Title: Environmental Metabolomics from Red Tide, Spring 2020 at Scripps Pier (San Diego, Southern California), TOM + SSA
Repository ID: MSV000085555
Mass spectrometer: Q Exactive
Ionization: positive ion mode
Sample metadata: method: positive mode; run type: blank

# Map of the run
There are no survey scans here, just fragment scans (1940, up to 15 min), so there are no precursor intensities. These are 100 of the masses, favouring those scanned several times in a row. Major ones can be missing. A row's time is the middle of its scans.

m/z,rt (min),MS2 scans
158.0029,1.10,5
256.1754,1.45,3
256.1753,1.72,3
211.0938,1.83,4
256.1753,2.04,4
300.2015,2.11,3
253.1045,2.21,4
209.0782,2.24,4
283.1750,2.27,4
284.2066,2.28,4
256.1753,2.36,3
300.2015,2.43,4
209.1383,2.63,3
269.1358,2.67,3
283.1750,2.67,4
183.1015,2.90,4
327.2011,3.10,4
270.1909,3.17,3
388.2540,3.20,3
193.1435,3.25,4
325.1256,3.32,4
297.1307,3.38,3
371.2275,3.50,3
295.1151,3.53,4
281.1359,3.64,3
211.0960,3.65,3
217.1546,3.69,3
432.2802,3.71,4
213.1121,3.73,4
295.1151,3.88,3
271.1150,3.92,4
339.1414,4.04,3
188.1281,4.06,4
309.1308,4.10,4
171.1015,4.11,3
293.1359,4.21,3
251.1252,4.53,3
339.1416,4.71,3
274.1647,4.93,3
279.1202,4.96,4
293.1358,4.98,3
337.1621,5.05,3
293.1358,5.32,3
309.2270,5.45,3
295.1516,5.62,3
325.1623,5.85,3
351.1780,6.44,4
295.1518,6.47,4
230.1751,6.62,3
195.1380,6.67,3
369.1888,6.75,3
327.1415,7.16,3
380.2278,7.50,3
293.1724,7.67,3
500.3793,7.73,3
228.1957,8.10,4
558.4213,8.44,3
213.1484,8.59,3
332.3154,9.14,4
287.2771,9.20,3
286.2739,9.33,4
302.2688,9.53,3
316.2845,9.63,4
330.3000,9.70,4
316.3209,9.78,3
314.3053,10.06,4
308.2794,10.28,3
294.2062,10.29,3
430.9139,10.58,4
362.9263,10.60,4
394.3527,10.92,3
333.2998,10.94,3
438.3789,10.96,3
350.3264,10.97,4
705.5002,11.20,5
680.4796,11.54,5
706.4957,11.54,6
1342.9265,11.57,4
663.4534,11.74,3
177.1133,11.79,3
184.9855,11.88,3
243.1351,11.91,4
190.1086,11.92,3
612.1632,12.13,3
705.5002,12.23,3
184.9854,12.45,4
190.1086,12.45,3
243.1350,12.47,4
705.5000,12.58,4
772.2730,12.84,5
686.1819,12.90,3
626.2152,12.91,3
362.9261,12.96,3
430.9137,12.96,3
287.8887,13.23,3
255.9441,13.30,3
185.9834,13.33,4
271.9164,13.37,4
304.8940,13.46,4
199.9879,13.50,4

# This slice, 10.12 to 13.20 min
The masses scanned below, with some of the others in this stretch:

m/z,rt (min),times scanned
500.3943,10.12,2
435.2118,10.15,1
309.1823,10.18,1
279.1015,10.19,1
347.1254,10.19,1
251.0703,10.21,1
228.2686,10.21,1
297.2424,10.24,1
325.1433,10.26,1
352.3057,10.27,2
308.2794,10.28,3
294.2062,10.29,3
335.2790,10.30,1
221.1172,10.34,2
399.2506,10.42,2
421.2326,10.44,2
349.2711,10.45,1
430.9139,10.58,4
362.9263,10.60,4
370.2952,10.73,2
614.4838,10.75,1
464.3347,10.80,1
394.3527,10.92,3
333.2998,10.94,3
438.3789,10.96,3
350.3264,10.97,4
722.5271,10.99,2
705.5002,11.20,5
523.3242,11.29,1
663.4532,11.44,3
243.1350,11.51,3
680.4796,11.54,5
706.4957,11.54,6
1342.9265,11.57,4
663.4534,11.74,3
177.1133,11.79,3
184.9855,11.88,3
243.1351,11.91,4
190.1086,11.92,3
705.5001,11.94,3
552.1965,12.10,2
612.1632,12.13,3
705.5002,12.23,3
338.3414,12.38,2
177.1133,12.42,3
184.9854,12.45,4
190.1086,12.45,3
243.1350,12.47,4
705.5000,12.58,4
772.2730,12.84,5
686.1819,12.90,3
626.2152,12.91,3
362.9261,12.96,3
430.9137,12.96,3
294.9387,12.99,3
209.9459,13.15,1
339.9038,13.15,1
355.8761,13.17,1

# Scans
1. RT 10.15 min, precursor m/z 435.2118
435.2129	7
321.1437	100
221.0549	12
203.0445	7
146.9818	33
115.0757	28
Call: Likely formula C18H37O8P ([M+Na]+, ion C18H37NaO8P+). Estimated probability 0.98. Likely class: Organic phosphoric acids and derivatives.
Chance of each structure for C18H37O8P [M+Na]+:
  bis(2-butoxyethyl) 2-(4-oxobutoxy)ethyl phosphate, CCCCOCCOP(=O)(OCCOCCCC)OCCOCCCC=O (0.11)
  CCCCOCCOP(=O)(OCCOCCCC)OCCOC(=O)CCC (in silico) (0.08)
  CCCCOCCOP(=O)(OCCOCCCC)OCCOC(=O)C(C)C (in silico) (0.03)
  not listed (0.78)
Annotated peaks:
  m/z 435.2129 precursor
  m/z 321.1437 C12H27NaO6P+
  m/z 221.0549 C6H15NaO5P+
  m/z 203.0445 C6H13NaO4P+
  m/z 146.9818 C2H5NaO4P+
  m/z 115.0757 C6H11O2+

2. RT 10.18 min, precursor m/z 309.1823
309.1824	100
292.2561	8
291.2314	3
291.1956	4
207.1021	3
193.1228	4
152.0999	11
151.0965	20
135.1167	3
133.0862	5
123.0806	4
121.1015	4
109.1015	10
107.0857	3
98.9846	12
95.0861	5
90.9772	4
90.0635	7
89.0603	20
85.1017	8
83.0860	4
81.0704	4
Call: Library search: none. Ranked ion formulas (unconfirmed): C14H30O5P+ 0.45. Low-mass fragments fit 135.1167 C10H15+, 133.0862 C6H13O3+, 123.0806 C8H11O+, 121.1015 C9H13+, 109.1015 C8H13+, 107.0857 C8H11+, 95.0861 C7H11+, 89.0603 C4H9O2+, 85.1017 C6H13+, 83.0860 C6H11+, 81.0704 C6H9+. Commonly read as 133.0862 (polyethylene glycol unit), 89.0603 (polyethylene glycol unit), though other structures fit.

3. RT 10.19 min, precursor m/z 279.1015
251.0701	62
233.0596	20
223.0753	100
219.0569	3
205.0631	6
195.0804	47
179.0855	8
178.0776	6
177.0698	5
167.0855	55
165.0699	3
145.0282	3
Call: Likely formula C18H14O3 ([M+H]+, ion C18H15O3+). Estimated probability 0.95.
Chance of each structure for C18H14O3 [M+H]+:
  2-ethoxy-3-phenylnaphthalene-1,4-dione, CCOC1=C(c2ccccc2)C(=O)c2ccccc2C1=O (0.34)
  2-ethoxy-6-phenylnaphthalene-1,4-dione, CCOC1=CC(=O)c2cc(-c3ccccc3)ccc2C1=O (0.12)
  2-(4-ethoxyphenyl)naphthalene-1,4-dione, CCOc1ccc(C2=CC(=O)c3ccccc3C2=O)cc1 (0.05)
  2-ethoxy-5-phenylnaphthalene-1,4-dione, CCOC1=CC(=O)c2c(cccc2-c2ccccc2)C1=O (0.03)
  not listed (0.46)
Annotated peaks:
  m/z 251.0701 C16H11O3+ (C2H4 lost)
  m/z 233.0596 C16H9O2+ (C2H6O lost)
  m/z 223.0753 C15H11O2+ (C3H4O lost)
  m/z 195.0804 C14H11O+ (C4H4O2 lost)
  m/z 179.0855 C14H11+
  m/z 177.0698 C14H9+
  m/z 167.0855 C13H11+

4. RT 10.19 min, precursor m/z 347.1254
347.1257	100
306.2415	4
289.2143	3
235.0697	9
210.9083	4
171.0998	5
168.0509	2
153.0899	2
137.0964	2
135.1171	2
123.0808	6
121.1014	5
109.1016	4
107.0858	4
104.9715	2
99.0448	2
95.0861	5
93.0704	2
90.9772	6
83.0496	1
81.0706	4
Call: Likely formula C20H20O4 ([M+Na]+, ion C20H20NaO4+). This ion alone may not settle the call. Estimated probability 0.87.
Annotated peaks:
  m/z 347.1257 precursor
  m/z 137.0964 C9H13O+
  m/z 135.1171 C10H15+
  m/z 123.0808 C8H11O+
  m/z 121.1014 C9H13+
  m/z 109.1016 C8H13+
  m/z 107.0858 C8H11+
  m/z 99.0448 C5H7O2+
  m/z 95.0861 C7H11+
  m/z 93.0704 C7H9+
  m/z 83.0496 C5H7O+
  m/z 81.0706 C6H9+

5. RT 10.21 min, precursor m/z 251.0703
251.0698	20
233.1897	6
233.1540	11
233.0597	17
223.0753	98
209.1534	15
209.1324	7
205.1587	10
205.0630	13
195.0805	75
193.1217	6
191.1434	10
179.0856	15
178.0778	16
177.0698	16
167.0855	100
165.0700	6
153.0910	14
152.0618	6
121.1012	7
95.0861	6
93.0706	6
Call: The ion is C16H11O3+. Estimated probability 1.00.
Annotated peaks:
  m/z 251.0698 precursor
  m/z 233.0597 C16H9O2+ (H2O lost)
  m/z 223.0753 C15H11O2+ (CO lost)
  m/z 195.0805 C14H11O+ (C2O2 lost)
  m/z 179.0856 C14H11+ (C2O3 lost)
  m/z 178.0778 C14H10+•
  m/z 177.0698 C14H9+ (C2H2O3 lost)
  m/z 167.0855 C13H11+ (C3O3 lost)
  m/z 165.0700 C13H9+ (C3H2O3 lost)

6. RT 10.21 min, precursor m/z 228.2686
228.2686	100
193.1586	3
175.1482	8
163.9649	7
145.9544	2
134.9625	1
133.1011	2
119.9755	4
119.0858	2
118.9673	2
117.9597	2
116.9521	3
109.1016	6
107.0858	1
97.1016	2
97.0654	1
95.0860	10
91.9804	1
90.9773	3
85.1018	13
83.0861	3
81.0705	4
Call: Ion formula probably C15H34N+. The call may need more than this one scan.

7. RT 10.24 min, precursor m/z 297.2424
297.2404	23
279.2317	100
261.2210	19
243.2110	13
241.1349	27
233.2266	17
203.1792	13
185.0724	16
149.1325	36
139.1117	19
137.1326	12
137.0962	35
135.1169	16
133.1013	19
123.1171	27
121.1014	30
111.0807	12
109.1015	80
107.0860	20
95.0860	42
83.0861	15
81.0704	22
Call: The ion is C18H33O3+. Estimated probability 1.00.
Annotated peaks:
  m/z 297.2404 precursor
  m/z 243.2110 C18H27+ (3 H2O lost)
  m/z 233.2266 C17H29+ (CH2O2 + H2O lost)
  m/z 203.1792 C15H23+
  m/z 149.1325 C11H17+
  m/z 139.1117 C9H15O+
  m/z 137.1326 C10H17+
  m/z 137.0962 C9H13O+
  m/z 135.1169 C10H15+
  m/z 133.1013 C10H13+
  m/z 123.1171 C9H15+
  m/z 121.1014 C9H13+
  m/z 111.0807 C7H11O+
  m/z 109.1015 C8H13+
  m/z 107.0860 C8H11+
  m/z 95.0860 C7H11+
  m/z 83.0861 C6H11+
  m/z 81.0704 C6H9+

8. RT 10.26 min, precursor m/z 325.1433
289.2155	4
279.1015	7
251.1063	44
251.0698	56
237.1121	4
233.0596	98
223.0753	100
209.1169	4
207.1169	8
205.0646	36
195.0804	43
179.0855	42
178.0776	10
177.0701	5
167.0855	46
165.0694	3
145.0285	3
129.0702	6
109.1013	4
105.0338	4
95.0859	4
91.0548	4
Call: Appears at about the same time as scan 4, and the two masses fit one molecule, C20H20O4, as [M+Na]+ there and [M+H]+ here. That would make the ion C20H21O4+.
Chance of each structure for C20H20O4 [M+H]+:
  diethyl (E)-2,3-diphenylbut-2-enedioate, CCOC(=O)C(=C(C(=O)OCC)c1ccccc1)c1ccccc1 (0.34)
  not listed (0.66)
Annotated peaks:
  m/z 279.1015 C18H15O3+ (C2H6O lost)
  m/z 223.0753 C15H11O2+
  m/z 209.1169 C12H17O3+
  m/z 207.1169 C16H15+
  m/z 205.0646 C15H9O+
  m/z 195.0804 C14H11O+
  m/z 179.0855 C14H11+
  m/z 177.0701 C14H9+
  m/z 167.0855 C13H11+
  m/z 129.0702 C10H9+
  m/z 91.0548 C7H7+

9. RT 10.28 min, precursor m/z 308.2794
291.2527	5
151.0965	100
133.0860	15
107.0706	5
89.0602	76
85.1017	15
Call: Tentatively 2-[2-(2-decoxyethoxy)ethoxy]ethanol, CCCCCCCCCCOCCOCCOCCO or a related isomer (C16H34O4, [M+NH4]+). Estimated probability 0.56. Likely class: Organooxygen compounds.
Annotated peaks:
  m/z 151.0965 C6H15O4+
  m/z 107.0706 C4H11O3+
  m/z 85.1017 C6H13+

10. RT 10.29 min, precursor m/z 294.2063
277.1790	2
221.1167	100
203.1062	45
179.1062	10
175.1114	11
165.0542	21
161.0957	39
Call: The ion is C17H28NO3+. This ion alone may not settle the call.

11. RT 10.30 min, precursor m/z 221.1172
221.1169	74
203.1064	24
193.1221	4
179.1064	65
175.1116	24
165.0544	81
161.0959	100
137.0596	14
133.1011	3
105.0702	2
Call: Likely formula C13H16O3 ([M+H]+, ion C13H17O3+). Estimated probability 0.82.
Chance of each structure for C13H16O3 [M+H]+:
  CC(=O)C=CC12OC1(C)C=CC(=O)C2(C)C (0.29)
  7-tert-butyl-1-oxaspiro[4.5]deca-6,9-diene-2,8-dione, CC(C)(C)C1=CC2(C=CC1=O)CCC(=O)O2 (0.05)
  not listed (0.66)
Annotated peaks:
  m/z 221.1169 precursor
  m/z 203.1064 C13H15O2+ (H2O lost)
  m/z 193.1221 C12H17O2+ (CO lost)
  m/z 179.1064 C11H15O2+ (C2H2O lost)
  m/z 175.1116 C12H15O+ (CH2O2 lost)
  m/z 165.0544 C9H9O3+ (C4H8 lost)
  m/z 161.0959 C11H13O+ (C2H4O2 lost)
  m/z 137.0596 C8H9O2+ (C5H8O lost)

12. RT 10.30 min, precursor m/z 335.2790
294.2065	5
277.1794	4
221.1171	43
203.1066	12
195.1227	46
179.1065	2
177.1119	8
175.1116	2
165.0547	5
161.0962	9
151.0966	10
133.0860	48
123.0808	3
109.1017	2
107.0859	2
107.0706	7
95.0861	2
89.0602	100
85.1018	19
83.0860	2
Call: Likely formula C18H38O5 ([M+H]+, ion C18H39O5+). Estimated probability 0.96.
Annotated peaks:
  m/z 195.1227 C8H19O5+
  m/z 151.0966 C6H15O4+
  m/z 107.0706 C4H11O3+
  m/z 85.1018 C6H13+

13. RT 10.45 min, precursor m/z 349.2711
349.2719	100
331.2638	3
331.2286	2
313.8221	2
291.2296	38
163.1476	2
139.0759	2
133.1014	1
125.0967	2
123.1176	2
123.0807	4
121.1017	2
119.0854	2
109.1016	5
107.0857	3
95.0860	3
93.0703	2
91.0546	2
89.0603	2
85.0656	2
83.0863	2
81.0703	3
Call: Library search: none. Ranked ion formulas (unconfirmed): C20H38NaO3+ 0.21. Low-mass fragments fit 139.0759 C8H11O2+, 123.1176 C9H15+, 123.0807 C8H11O+, 119.0854 C9H11+, 109.1016 C8H13+, 107.0857 C8H11+, 95.0860 C7H11+, 93.0703 C7H9+, 81.0703 C6H9+.

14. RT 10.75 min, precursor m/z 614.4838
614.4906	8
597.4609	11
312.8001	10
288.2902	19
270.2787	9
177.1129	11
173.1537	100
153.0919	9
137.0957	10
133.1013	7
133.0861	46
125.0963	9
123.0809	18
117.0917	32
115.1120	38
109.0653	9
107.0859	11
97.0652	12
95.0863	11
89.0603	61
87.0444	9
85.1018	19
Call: Likely formula C31H64O10 ([M+NH4]+, ion C31H68NO10+). Estimated probability 0.88.
Chance of each structure for C31H64O10 [M+NH4]+:
  CCCCOCC(C)OCC(C)OCC(C)OCC(C)OCC(C)OCC(C)OCC(C)OCC(C)OCC(C)O (0.43)
  CCCCOC(C)COC(C)COC(C)COC(C)COC(C)COC(C)COC(C)COC(C)COC(C)CO (0.14)
  not listed (0.43)
Annotated peaks:
  m/z 614.4906 precursor
  m/z 597.4609 C31H65O10+ (NH3 lost)
  m/z 288.2902 C17H38NO2+
  m/z 177.1129 C8H17O4+
  m/z 173.1537 C10H21O2+
  m/z 153.0919 C9H13O2+
  m/z 137.0957 C9H13O+
  m/z 133.1013 C10H13+
  m/z 133.0861 C6H13O3+
  m/z 125.0963 C8H13O+
  m/z 123.0809 C8H11O+
  m/z 117.0917 C6H13O2+
  m/z 115.1120 C7H15O+
  m/z 109.0653 C7H9O+
  m/z 107.0859 C8H11+
  m/z 97.0652 C6H9O+
  m/z 95.0863 C7H11+
  m/z 89.0603 C4H9O2+
  m/z 87.0444 C4H7O2+
  m/z 85.1018 C6H13+

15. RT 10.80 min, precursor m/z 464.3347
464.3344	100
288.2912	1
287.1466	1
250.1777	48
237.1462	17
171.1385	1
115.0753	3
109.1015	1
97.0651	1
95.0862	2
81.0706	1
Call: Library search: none. Ranked ion formulas (unconfirmed): C25H47NNaO5+ 0.09. Low-mass fragments fit 115.0753 C6H11O2+.

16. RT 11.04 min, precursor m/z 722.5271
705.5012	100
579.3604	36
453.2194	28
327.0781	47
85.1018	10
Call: Ion formula probably C45H73NO4P+. Estimated probability 0.51.
Chance of each structure for C45H69O4P [M+NH4]+:
  tris(4-nonylphenyl) phosphate, CCCCCCCCCc1ccc(OP(=O)(Oc2ccc(CCCCCCCCC)cc2)Oc2ccc(CCCCCCCCC)cc2)cc1 (0.20)
  tris(2-nonylphenyl) phosphate, CCCCCCCCCc1ccccc1OP(=O)(Oc1ccccc1CCCCCCCCC)Oc1ccccc1CCCCCCCCC (0.05)
  (3-nonylphenyl) bis(4-nonylphenyl) phosphate, CCCCCCCCCc1ccc(OP(=O)(Oc2ccc(CCCCCCCCC)cc2)Oc2cccc(CCCCCCCCC)c2)cc1 (0.03)
  CC(C)CCCCCCc1ccc(OP(=O)(Oc2ccc(CCCCCCC(C)C)cc2)Oc2ccc(CCCCCCC(C)C)cc2)cc1 (in silico) (0.03)
  not listed (0.69)
Annotated peaks:
  m/z 705.5012 C45H70O4P+ (NH3 lost)
  m/z 579.3604 C36H52O4P+
  m/z 453.2194 C27H34O4P+
  m/z 327.0781 C18H16O4P+
  m/z 85.1018 C6H13+

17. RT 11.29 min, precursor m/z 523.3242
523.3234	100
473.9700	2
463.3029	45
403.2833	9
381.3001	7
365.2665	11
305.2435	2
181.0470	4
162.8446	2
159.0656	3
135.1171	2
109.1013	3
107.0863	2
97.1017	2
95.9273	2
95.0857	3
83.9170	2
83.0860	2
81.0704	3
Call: Likely formula C27H48O8 ([M+Na]+, ion C27H48NaO8+). Estimated probability 0.99.
Annotated peaks:
  m/z 523.3234 precursor
  m/z 463.3029 C25H44NaO6+ (C2H4O2 lost)
  m/z 403.2833 C23H40NaO4+
  m/z 365.2665 C20H38NaO4+
  m/z 181.0470 C7H10NaO4+
  m/z 159.0656 C7H11O4+
  m/z 135.1171 C10H15+
  m/z 109.1013 C8H13+
  m/z 97.1017 C7H13+
  m/z 95.0857 C7H11+
  m/z 83.0860 C6H11+
  m/z 81.0704 C6H9+

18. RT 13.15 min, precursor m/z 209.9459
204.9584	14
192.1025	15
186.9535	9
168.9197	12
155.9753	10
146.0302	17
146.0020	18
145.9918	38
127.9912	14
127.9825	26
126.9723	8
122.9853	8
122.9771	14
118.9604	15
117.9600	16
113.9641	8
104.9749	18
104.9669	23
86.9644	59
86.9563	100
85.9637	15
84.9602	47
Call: Reads as inorganic or metal-containing ion. Estimated probability 0.80.

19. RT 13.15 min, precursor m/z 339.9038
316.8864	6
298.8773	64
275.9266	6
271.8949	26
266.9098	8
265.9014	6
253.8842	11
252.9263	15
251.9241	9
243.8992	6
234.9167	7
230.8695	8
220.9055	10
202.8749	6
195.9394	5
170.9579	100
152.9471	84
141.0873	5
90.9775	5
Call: Reads as inorganic or metal-containing ion. Estimated probability 0.80.

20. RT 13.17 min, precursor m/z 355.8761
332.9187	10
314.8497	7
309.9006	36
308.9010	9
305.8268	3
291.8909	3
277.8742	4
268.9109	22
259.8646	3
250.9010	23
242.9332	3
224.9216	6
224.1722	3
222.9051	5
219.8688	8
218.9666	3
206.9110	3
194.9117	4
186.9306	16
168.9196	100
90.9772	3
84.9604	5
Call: Reads as inorganic or metal-containing ion. Estimated probability 0.80.

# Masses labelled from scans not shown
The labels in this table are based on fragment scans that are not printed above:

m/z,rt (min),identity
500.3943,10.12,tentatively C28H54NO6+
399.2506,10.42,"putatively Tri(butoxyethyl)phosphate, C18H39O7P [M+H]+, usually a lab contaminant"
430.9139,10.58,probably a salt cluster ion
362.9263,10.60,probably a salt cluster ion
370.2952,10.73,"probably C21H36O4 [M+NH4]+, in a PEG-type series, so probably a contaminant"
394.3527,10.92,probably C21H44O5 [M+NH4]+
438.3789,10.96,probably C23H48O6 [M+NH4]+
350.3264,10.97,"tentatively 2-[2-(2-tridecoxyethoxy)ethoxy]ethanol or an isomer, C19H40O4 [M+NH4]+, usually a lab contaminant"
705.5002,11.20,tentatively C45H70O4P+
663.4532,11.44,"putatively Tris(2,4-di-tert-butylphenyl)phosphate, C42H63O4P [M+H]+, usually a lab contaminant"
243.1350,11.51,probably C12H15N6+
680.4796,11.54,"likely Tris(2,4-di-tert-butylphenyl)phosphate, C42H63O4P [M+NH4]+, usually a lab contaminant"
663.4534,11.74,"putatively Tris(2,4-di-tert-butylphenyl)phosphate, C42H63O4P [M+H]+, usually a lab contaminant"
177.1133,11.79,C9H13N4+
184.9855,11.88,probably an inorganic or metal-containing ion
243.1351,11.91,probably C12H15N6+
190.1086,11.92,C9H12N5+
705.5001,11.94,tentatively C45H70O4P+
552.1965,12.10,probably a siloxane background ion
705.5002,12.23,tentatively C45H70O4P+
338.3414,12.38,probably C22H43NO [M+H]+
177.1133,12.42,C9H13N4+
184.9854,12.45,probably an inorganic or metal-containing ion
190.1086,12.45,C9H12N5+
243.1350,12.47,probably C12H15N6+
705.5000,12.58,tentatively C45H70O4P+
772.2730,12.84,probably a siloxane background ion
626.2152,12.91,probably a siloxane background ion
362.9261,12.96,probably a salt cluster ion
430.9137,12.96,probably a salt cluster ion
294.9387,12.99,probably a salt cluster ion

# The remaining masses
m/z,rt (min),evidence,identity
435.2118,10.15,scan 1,probably C18H37O8P [M+Na]+
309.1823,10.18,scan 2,unlabelled
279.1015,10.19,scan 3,probably C18H14O3 [M+H]+
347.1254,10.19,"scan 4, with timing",probably [M+Na]+ of the molecule that gives 325.1433 (C20H20O4)
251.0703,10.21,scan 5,C16H11O3+
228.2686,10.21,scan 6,tentatively C15H34N+
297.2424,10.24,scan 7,C18H33O3+
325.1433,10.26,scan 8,probably C20H20O4 [M+H]+
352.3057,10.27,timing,probably [M+NH4]+ of the molecule that gives 335.2790 (C18H38O5)
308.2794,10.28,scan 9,"tentatively 2-[2-(2-decoxyethoxy)ethoxy]ethanol or an isomer, C16H34O4 [M+NH4]+, usually a lab contaminant"
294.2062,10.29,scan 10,probably C17H28NO3+
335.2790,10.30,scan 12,probably C18H38O5 [M+H]+
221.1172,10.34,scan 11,probably C13H16O3 [M+H]+
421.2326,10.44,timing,"probably [M+Na]+ of the molecule that gives 399.2506 (putatively Tri(butoxyethyl)phosphate), usually a lab contaminant"
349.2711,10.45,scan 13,unlabelled
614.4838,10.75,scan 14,probably C31H64O10 [M+NH4]+
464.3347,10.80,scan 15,unlabelled
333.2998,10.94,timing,"probably [M+H]+ of the molecule that gives 350.3264 (tentatively 2-[2-(2-tridecoxyethoxy)ethoxy]ethanol or an isomer), usually a lab contaminant"
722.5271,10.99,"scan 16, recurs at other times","tentatively C45H73NO4P+ (perhaps background, or a peak's tail)"
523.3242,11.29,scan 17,probably C27H48O8 [M+Na]+
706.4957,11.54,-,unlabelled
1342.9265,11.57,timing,"probably [2M+NH4]+ of the molecule that gives 680.4796 (likely Tris(2,4-di-tert-butylphenyl)phosphate), usually a lab contaminant"
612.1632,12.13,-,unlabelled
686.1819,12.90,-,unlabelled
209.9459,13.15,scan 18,probably an inorganic or metal-containing ion
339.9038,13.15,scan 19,probably an inorganic or metal-containing ion
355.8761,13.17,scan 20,probably an inorganic or metal-containing ion

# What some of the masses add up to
- At 10.26 min, 2 masses probably come from one molecule, C20H20O4: 325.1433 [M+H]+ and 347.1254 [M+Na]+.
- At 10.30 min, 2 masses probably come from one molecule, C18H38O5: 335.2790 [M+H]+ and 352.3057 [M+NH4]+.
- At 10.42 min, 2 masses probably come from one molecule, putatively Tri(butoxyethyl)phosphate (C18H39O7P), usually a lab contaminant: 399.2506 [M+H]+ and 421.2326 [M+Na]+.
- At 10.97 min, 2 masses probably come from one molecule, tentatively 2-[2-(2-tridecoxyethoxy)ethoxy]ethanol or an isomer (C19H40O4), usually a lab contaminant: 350.3264 [M+NH4]+ and 333.2998 [M+H]+.
- At 11.54 min, 2 masses probably come from one molecule, likely Tris(2,4-di-tert-butylphenyl)phosphate (C42H63O4P), usually a lab contaminant: 680.4796 [M+NH4]+ and 1342.9265 [2M+NH4]+.